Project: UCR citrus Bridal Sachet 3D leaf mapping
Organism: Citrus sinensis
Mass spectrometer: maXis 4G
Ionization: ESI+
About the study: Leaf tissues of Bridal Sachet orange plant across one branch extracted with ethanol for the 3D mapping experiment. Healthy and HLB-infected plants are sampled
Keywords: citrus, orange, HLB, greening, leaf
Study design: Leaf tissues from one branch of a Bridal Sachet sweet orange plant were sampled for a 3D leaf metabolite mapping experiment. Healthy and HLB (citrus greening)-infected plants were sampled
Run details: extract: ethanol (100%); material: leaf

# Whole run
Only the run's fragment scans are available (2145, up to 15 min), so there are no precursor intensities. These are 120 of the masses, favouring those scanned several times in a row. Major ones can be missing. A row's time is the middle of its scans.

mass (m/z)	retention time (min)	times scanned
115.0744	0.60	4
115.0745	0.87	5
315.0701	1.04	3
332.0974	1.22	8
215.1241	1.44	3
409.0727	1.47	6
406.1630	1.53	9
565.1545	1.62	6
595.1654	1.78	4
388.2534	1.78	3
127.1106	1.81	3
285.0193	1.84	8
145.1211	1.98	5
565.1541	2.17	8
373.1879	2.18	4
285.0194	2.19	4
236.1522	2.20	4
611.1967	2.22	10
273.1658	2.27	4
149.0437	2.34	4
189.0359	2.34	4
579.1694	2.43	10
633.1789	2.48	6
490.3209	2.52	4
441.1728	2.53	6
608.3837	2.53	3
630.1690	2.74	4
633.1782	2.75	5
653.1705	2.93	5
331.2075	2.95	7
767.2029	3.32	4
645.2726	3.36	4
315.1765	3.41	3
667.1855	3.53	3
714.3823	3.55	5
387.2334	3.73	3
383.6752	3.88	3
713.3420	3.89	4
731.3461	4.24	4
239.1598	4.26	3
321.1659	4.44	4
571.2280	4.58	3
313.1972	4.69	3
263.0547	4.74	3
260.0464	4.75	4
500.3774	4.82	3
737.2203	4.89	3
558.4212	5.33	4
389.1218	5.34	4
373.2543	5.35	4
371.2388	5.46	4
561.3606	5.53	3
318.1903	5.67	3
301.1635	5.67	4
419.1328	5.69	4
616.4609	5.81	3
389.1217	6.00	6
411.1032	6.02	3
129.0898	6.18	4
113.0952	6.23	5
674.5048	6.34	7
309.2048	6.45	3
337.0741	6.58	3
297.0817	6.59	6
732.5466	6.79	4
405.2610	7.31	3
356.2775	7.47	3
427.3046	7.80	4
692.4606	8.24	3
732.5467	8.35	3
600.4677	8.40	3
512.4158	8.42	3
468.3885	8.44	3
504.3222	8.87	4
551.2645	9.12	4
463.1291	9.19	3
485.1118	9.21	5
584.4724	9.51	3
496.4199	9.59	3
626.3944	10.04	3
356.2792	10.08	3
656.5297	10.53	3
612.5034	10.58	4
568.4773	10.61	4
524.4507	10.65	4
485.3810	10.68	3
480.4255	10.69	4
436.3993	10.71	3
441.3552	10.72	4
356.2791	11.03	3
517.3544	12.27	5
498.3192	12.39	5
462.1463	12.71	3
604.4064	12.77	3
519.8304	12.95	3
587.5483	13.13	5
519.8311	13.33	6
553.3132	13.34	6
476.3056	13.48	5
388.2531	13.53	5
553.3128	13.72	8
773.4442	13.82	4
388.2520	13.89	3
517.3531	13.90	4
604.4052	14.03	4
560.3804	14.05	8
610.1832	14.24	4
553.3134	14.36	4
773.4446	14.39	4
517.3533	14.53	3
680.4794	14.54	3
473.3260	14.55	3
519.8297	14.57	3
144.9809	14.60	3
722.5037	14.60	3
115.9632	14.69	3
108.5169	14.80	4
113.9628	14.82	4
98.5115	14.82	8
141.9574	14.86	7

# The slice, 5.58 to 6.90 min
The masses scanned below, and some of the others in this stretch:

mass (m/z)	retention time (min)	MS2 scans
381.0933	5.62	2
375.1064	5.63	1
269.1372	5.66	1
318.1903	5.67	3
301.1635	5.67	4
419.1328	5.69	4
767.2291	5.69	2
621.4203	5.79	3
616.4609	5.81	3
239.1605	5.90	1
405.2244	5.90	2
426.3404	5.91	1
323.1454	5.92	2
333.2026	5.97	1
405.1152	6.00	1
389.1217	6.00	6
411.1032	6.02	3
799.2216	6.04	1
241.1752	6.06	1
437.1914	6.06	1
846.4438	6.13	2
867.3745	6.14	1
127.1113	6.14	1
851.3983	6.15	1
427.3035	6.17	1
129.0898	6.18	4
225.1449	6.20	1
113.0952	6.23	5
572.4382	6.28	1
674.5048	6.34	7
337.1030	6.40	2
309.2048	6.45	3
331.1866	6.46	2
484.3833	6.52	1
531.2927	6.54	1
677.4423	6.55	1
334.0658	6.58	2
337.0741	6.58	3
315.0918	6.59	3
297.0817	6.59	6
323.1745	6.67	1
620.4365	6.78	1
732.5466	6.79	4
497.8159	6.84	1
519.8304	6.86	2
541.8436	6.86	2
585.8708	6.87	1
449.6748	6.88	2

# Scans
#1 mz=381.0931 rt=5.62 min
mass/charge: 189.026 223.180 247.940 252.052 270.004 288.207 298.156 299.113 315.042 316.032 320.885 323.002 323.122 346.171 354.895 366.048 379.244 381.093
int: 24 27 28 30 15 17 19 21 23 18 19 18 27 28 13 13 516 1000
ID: Best ion formula, uncertain: C19H18NaO7+. This scan alone may not settle the call.

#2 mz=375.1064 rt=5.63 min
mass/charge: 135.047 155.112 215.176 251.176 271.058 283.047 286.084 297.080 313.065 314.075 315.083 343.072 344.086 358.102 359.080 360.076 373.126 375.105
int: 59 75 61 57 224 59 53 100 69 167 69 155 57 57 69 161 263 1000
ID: Best ion formula, uncertain: C19H19O8+.

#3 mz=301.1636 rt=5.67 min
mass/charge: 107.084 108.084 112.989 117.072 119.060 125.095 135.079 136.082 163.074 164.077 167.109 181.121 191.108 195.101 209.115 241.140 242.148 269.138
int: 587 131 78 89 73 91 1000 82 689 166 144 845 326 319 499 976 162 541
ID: Likely formula C15H24O6 ([M+H]+, ion C15H25O6+).
Peak assignments:
m/z 269.138 C14H21O5+
m/z 209.115 C12H17O3+
m/z 195.101 C11H15O3+
m/z 181.121 C11H17O2+
m/z 163.074 C10H11O2+
m/z 135.079 C9H11O+
m/z 125.095 C8H13O+

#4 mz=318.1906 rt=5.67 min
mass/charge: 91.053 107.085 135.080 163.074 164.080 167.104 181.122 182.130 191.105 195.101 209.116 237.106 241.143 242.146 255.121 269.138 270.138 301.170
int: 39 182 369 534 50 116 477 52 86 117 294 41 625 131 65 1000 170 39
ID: Elutes with scan 3, and the two masses fit one molecule, C15H24O6, as [M+H]+ there and [M+NH4]+ here. The ion is then C15H28NO6+.
Peak assignments:
m/z 269.138 C14H21O5+
m/z 255.121 C13H19O5+
m/z 241.143 C13H21O4+
m/z 209.116 C12H17O3+
m/z 191.105 C12H15O2+
m/z 181.122 C11H17O2+
m/z 163.074 C10H11O2+
m/z 135.080 C9H11O+
m/z 107.085 C8H11+

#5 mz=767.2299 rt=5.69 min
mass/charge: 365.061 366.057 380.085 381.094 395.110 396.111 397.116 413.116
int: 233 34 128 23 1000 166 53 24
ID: The ion is C40H40NaO14+.

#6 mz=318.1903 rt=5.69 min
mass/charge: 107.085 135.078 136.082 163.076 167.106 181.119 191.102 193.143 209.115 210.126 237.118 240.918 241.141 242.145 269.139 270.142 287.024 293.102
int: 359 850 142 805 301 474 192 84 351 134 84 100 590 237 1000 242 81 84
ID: Appears at about the same time as scan 3, and together they fit one molecule, C15H24O6, as [M+H]+ there and [M+NH4]+ here. The ion is then C15H28NO6+.
Peak assignments:
m/z 269.139 C14H21O5+
m/z 241.141 C13H21O4+
m/z 209.115 C12H17O3+
m/z 193.143 C9H21O4+
m/z 167.106 C10H15O2+
m/z 163.076 C10H11O2+
m/z 107.085 C8H11+

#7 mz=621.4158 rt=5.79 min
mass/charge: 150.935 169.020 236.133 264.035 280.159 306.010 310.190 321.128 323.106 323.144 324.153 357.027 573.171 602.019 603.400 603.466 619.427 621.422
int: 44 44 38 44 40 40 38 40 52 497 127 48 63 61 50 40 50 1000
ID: Tentatively PPG (10), CC(O)COC(C)COC(C)COC(C)COC(C)COC(C)COC(C)COC(C)COC(C)COC(C)CO or a related isomer (C30H62O11, [M+Na]+). This ion alone may not settle the call.
Peak assignments:
m/z 621.422 C30H62NaO11+ (precursor)
m/z 603.400 C30H60NaO10+

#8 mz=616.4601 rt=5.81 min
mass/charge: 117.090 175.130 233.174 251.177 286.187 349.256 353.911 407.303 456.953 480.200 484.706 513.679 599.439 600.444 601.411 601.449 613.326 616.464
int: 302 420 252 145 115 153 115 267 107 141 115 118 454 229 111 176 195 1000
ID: Comes out with scan 7, and together they fit one molecule, C30H62O11, as [M+Na]+ there and [M+NH4]+ here. The ion is then C30H66NO11+.

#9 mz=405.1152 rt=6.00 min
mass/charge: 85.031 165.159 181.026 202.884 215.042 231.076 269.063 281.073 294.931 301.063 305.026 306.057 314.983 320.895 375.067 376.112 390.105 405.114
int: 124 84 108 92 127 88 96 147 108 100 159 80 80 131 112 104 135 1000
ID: The ion is C20H21O9+. This scan alone may not settle the call.

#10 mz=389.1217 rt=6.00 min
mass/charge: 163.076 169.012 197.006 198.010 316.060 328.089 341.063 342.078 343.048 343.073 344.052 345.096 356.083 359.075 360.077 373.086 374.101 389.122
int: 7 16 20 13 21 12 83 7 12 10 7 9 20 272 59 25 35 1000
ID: Tentative: 5-Demethylnobiletin (C20H20O8, [M+H]+), COc1ccc(-c2cc(=O)c3c(O)c(OC)c(OC)c(OC)c3o2)cc1OC, or a close isomer.
Peak assignments:
m/z 389.122 C20H21O8+ (precursor)
m/z 359.075 C18H15O8+
m/z 345.096 C18H17O7+
m/z 341.063 C18H13O7+
m/z 197.006 C8H5O6+
m/z 169.012 C7H5O5+
m/z 163.076 C10H11O2+

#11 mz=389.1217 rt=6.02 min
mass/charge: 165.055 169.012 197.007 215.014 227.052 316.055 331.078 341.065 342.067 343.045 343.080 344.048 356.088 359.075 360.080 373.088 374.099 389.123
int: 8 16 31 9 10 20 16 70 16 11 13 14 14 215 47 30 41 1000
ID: [M+H]+, C20H20O8, COc1ccc(-c2cc(=O)c3c(O)c(OC)c(OC)c(OC)c3o2)cc1OC, 5-Demethylnobiletin [level 2] Isomers are not excluded. (Phenylpropanoids and polyketides / Flavonoids).
Peak assignments:
m/z 389.123 C20H21O8+ (precursor)
m/z 373.088 C19H17O8+
m/z 359.075 C18H15O8+
m/z 343.080 C18H15O7+
m/z 341.065 C18H13O7+
m/z 331.078 C17H15O7+
m/z 227.052 C10H11O6+
m/z 197.007 C8H5O6+
m/z 169.012 C7H5O5+
m/z 165.055 C9H9O3+

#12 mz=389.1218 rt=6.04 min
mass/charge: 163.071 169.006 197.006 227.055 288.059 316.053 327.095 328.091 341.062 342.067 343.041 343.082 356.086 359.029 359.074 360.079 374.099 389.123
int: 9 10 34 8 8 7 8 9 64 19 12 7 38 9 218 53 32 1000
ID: Level 3: C20H20O8 | [M+H]+ | 5-Demethylnobiletin or isomer | COc1ccc(-c2cc(=O)c3c(O)c(OC)c(OC)c(OC)c3o2)cc1OC. Class: Phenylpropanoids and polyketides / Flavonoids.
Peak assignments:
m/z 389.123 C20H21O8+ (precursor)
m/z 359.074 C18H15O8+
m/z 343.082 C18H15O7+
m/z 341.062 C18H13O7+
m/z 227.055 C10H11O6+
m/z 197.006 C8H5O6+

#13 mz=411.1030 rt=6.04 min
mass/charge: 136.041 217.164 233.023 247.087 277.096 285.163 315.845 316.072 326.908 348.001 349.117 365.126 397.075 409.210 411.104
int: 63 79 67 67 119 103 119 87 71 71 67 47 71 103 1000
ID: Comes out with scan 11, and together they fit one molecule, C20H20O8, as [M+H]+ there and [M+Na]+ here. So this ion is probably C20H20NaO8+.

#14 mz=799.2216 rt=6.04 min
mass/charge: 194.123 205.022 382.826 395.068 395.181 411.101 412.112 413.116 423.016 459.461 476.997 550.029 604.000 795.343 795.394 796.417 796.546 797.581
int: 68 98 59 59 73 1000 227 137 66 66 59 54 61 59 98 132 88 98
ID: Elutes with scan 11, and the two masses fit one molecule, C20H20O8, as [M+H]+ there and [2M+Na]+ here. So this ion is probably C40H40NaO16+.
Ranked candidates for C20H20O8 [2M+Na]+:
5-Demethylnobiletin, COc1ccc(-c2cc(=O)c3c(O)c(OC)c(OC)c(OC)c3o2)cc1OC 0.12
not listed 0.88

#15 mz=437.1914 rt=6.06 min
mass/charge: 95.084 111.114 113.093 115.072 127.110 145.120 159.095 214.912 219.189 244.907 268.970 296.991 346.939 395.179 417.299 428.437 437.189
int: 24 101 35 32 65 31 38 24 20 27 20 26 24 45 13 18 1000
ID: Best ion formula, uncertain: C24H30NaO6+. This scan alone may not settle the call.

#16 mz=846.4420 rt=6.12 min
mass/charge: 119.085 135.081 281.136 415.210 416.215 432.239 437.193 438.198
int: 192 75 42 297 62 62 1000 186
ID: Best ion formula, uncertain: C48H64NO12+. This ion alone may not settle the call.
Peak assignments:
m/z 415.210 C24H31O6+
m/z 281.136 C15H21O5+
m/z 135.081 C9H11O+
m/z 119.085 C9H11+

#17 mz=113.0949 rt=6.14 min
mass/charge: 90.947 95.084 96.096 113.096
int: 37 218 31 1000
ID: Likely formula C7H12O ([M+H]+, ion C7H13O+).
Ranked candidates for C7H12O [M+H]+:
2-methylcyclohexanone, CC1CCCCC1=O 0.13
not listed 0.87
Peak assignments:
m/z 113.096 C7H13O+ (precursor)
m/z 95.084 C7H11+

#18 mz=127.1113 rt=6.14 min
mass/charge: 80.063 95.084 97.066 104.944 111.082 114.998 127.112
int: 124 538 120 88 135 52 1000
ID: Likely formula C8H14O ([M+H]+, ion C8H15O+).
Peak assignments:
m/z 127.112 C8H15O+ (precursor)
m/z 97.066 C6H9O+
m/z 95.084 C7H11+

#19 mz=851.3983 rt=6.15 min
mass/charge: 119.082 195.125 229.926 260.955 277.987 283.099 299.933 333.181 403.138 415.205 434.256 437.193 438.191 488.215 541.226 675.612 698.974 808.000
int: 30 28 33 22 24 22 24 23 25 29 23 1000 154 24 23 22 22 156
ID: Best ion formula, uncertain: C48H60NaO12+.

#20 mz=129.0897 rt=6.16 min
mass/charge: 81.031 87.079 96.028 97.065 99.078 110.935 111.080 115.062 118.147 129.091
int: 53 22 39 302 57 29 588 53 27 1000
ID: Best ion formula, uncertain: C7H13O2+.
Peak assignments:
m/z 129.091 C7H13O2+ (precursor)
m/z 111.080 C7H11O+
m/z 97.065 C6H9O+

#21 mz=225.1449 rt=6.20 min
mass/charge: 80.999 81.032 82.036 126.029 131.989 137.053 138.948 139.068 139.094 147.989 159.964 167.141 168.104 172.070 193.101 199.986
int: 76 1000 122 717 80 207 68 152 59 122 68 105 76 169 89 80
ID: Likely formula C11H22O3 ([M+Na]+, ion C11H22NaO3+). This ion alone may not settle the call.

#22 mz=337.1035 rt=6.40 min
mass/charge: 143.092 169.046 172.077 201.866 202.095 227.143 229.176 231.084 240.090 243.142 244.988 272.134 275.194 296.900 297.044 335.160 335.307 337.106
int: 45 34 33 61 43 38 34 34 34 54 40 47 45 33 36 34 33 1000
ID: Best ion formula, uncertain: C18H18NaO5+. This ion alone may not settle the call.

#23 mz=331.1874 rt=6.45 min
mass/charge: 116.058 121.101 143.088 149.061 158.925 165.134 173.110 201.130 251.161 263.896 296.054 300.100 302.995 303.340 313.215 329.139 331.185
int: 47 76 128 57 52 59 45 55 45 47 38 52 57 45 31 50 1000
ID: Best ion formula, uncertain: C18H28NaO4+. This ion alone may not settle the call.

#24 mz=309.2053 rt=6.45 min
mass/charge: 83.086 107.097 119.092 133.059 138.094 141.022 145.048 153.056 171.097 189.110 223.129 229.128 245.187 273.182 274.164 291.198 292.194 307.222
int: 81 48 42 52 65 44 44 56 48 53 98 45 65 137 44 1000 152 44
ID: Likely formula C18H28O4 ([M+H]+, ion C18H29O4+).

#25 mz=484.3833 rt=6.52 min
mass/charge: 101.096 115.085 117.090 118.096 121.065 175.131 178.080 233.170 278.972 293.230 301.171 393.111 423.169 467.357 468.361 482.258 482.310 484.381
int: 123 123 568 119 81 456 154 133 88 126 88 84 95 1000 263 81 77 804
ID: Mass differences fit NH3 to 467.357. By mass alone: 115.085 C5H11N2O+. Formula: undetermined. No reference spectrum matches.

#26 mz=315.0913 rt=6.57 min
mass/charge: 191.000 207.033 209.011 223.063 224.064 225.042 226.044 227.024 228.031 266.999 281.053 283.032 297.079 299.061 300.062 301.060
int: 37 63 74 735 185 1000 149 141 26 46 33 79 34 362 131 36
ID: Likely siloxane background ion.

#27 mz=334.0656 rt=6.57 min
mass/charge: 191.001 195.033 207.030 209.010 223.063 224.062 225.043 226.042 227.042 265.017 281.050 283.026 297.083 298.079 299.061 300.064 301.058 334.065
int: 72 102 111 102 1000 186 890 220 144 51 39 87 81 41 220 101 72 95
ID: Likely siloxane background ion.

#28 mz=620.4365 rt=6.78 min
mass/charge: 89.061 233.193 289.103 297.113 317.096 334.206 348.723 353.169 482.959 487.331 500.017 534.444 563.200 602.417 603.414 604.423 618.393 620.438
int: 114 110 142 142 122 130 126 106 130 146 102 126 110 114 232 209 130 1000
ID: The ion is C32H62NO10+. This scan alone may not settle the call.

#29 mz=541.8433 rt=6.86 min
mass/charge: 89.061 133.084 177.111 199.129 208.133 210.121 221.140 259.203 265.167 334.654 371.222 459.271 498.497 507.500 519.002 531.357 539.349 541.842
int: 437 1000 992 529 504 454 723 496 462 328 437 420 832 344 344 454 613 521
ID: Formula: undetermined. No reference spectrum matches.

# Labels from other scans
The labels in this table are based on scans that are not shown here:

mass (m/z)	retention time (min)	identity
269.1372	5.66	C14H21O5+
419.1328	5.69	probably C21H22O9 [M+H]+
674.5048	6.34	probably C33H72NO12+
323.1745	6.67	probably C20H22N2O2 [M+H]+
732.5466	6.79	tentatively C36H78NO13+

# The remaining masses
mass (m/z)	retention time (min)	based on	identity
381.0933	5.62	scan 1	tentatively C19H18NaO7+
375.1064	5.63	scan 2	tentatively C19H19O8+
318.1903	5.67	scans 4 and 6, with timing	probably [M+NH4]+ of the molecule that gives 301.1635 (C15H24O6)
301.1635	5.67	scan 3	probably C15H24O6 [M+H]+
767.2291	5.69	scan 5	C40H40NaO14+
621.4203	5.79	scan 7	tentatively PPG (10) or an isomer, C30H62O11 [M+Na]+, usually a lab contaminant
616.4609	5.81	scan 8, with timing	probably [M+NH4]+ of the molecule that gives 621.4203 (tentatively PPG (10) or an isomer), usually a lab contaminant
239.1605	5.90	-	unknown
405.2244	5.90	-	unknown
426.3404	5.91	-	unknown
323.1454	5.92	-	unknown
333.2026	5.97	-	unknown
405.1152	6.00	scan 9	probably C20H21O9+
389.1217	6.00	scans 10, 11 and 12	putatively 5-Demethylnobiletin, C20H20O8 [M+H]+
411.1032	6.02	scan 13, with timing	probably [M+Na]+ of the molecule that gives 389.1217 (putatively 5-Demethylnobiletin)
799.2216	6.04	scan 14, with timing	probably [2M+Na]+ of the molecule that gives 389.1217 (putatively 5-Demethylnobiletin)
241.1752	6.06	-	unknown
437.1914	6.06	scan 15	tentatively C24H30NaO6+
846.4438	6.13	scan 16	tentatively C48H64NO12+
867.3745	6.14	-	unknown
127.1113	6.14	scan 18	probably C8H14O [M+H]+
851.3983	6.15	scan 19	tentatively C48H60NaO12+
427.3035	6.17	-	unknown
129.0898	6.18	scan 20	tentatively C7H13O2+
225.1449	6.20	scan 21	probably C11H22O3 [M+Na]+
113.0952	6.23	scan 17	probably C7H12O [M+H]+
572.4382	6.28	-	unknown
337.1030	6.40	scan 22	tentatively C18H18NaO5+
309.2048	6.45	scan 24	probably C18H28O4 [M+H]+
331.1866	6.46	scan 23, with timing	probably [M+Na]+ of the molecule that gives 309.2048 (C18H28O4)
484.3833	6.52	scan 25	unknown
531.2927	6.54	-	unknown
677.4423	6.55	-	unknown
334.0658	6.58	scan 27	probably a siloxane background ion
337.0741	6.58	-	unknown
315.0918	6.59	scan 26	probably a siloxane background ion
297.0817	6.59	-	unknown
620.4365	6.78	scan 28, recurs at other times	probably C32H62NO10+ (perhaps background, or a peak's tail)
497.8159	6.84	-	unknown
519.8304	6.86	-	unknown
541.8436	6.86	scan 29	unknown
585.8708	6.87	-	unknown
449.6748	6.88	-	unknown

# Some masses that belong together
- At 5.67 min, 2 masses probably come from one molecule, C15H24O6: 301.1635 [M+H]+ and 318.1903 [M+NH4]+.
- At 5.79 min, 2 masses probably come from one molecule, tentatively PPG (10) or an isomer (C30H62O11), usually a lab contaminant: 621.4203 [M+Na]+ and 616.4609 [M+NH4]+.
- At 6.00 min, 3 masses probably come from one molecule, putatively 5-Demethylnobiletin (C20H20O8): 389.1217 [M+H]+, 411.1032 [M+Na]+ and 799.2216 [2M+Na]+.
- At 6.45 min, 2 masses probably come from one molecule, C18H28O4: 309.2048 [M+H]+ and 331.1866 [M+Na]+.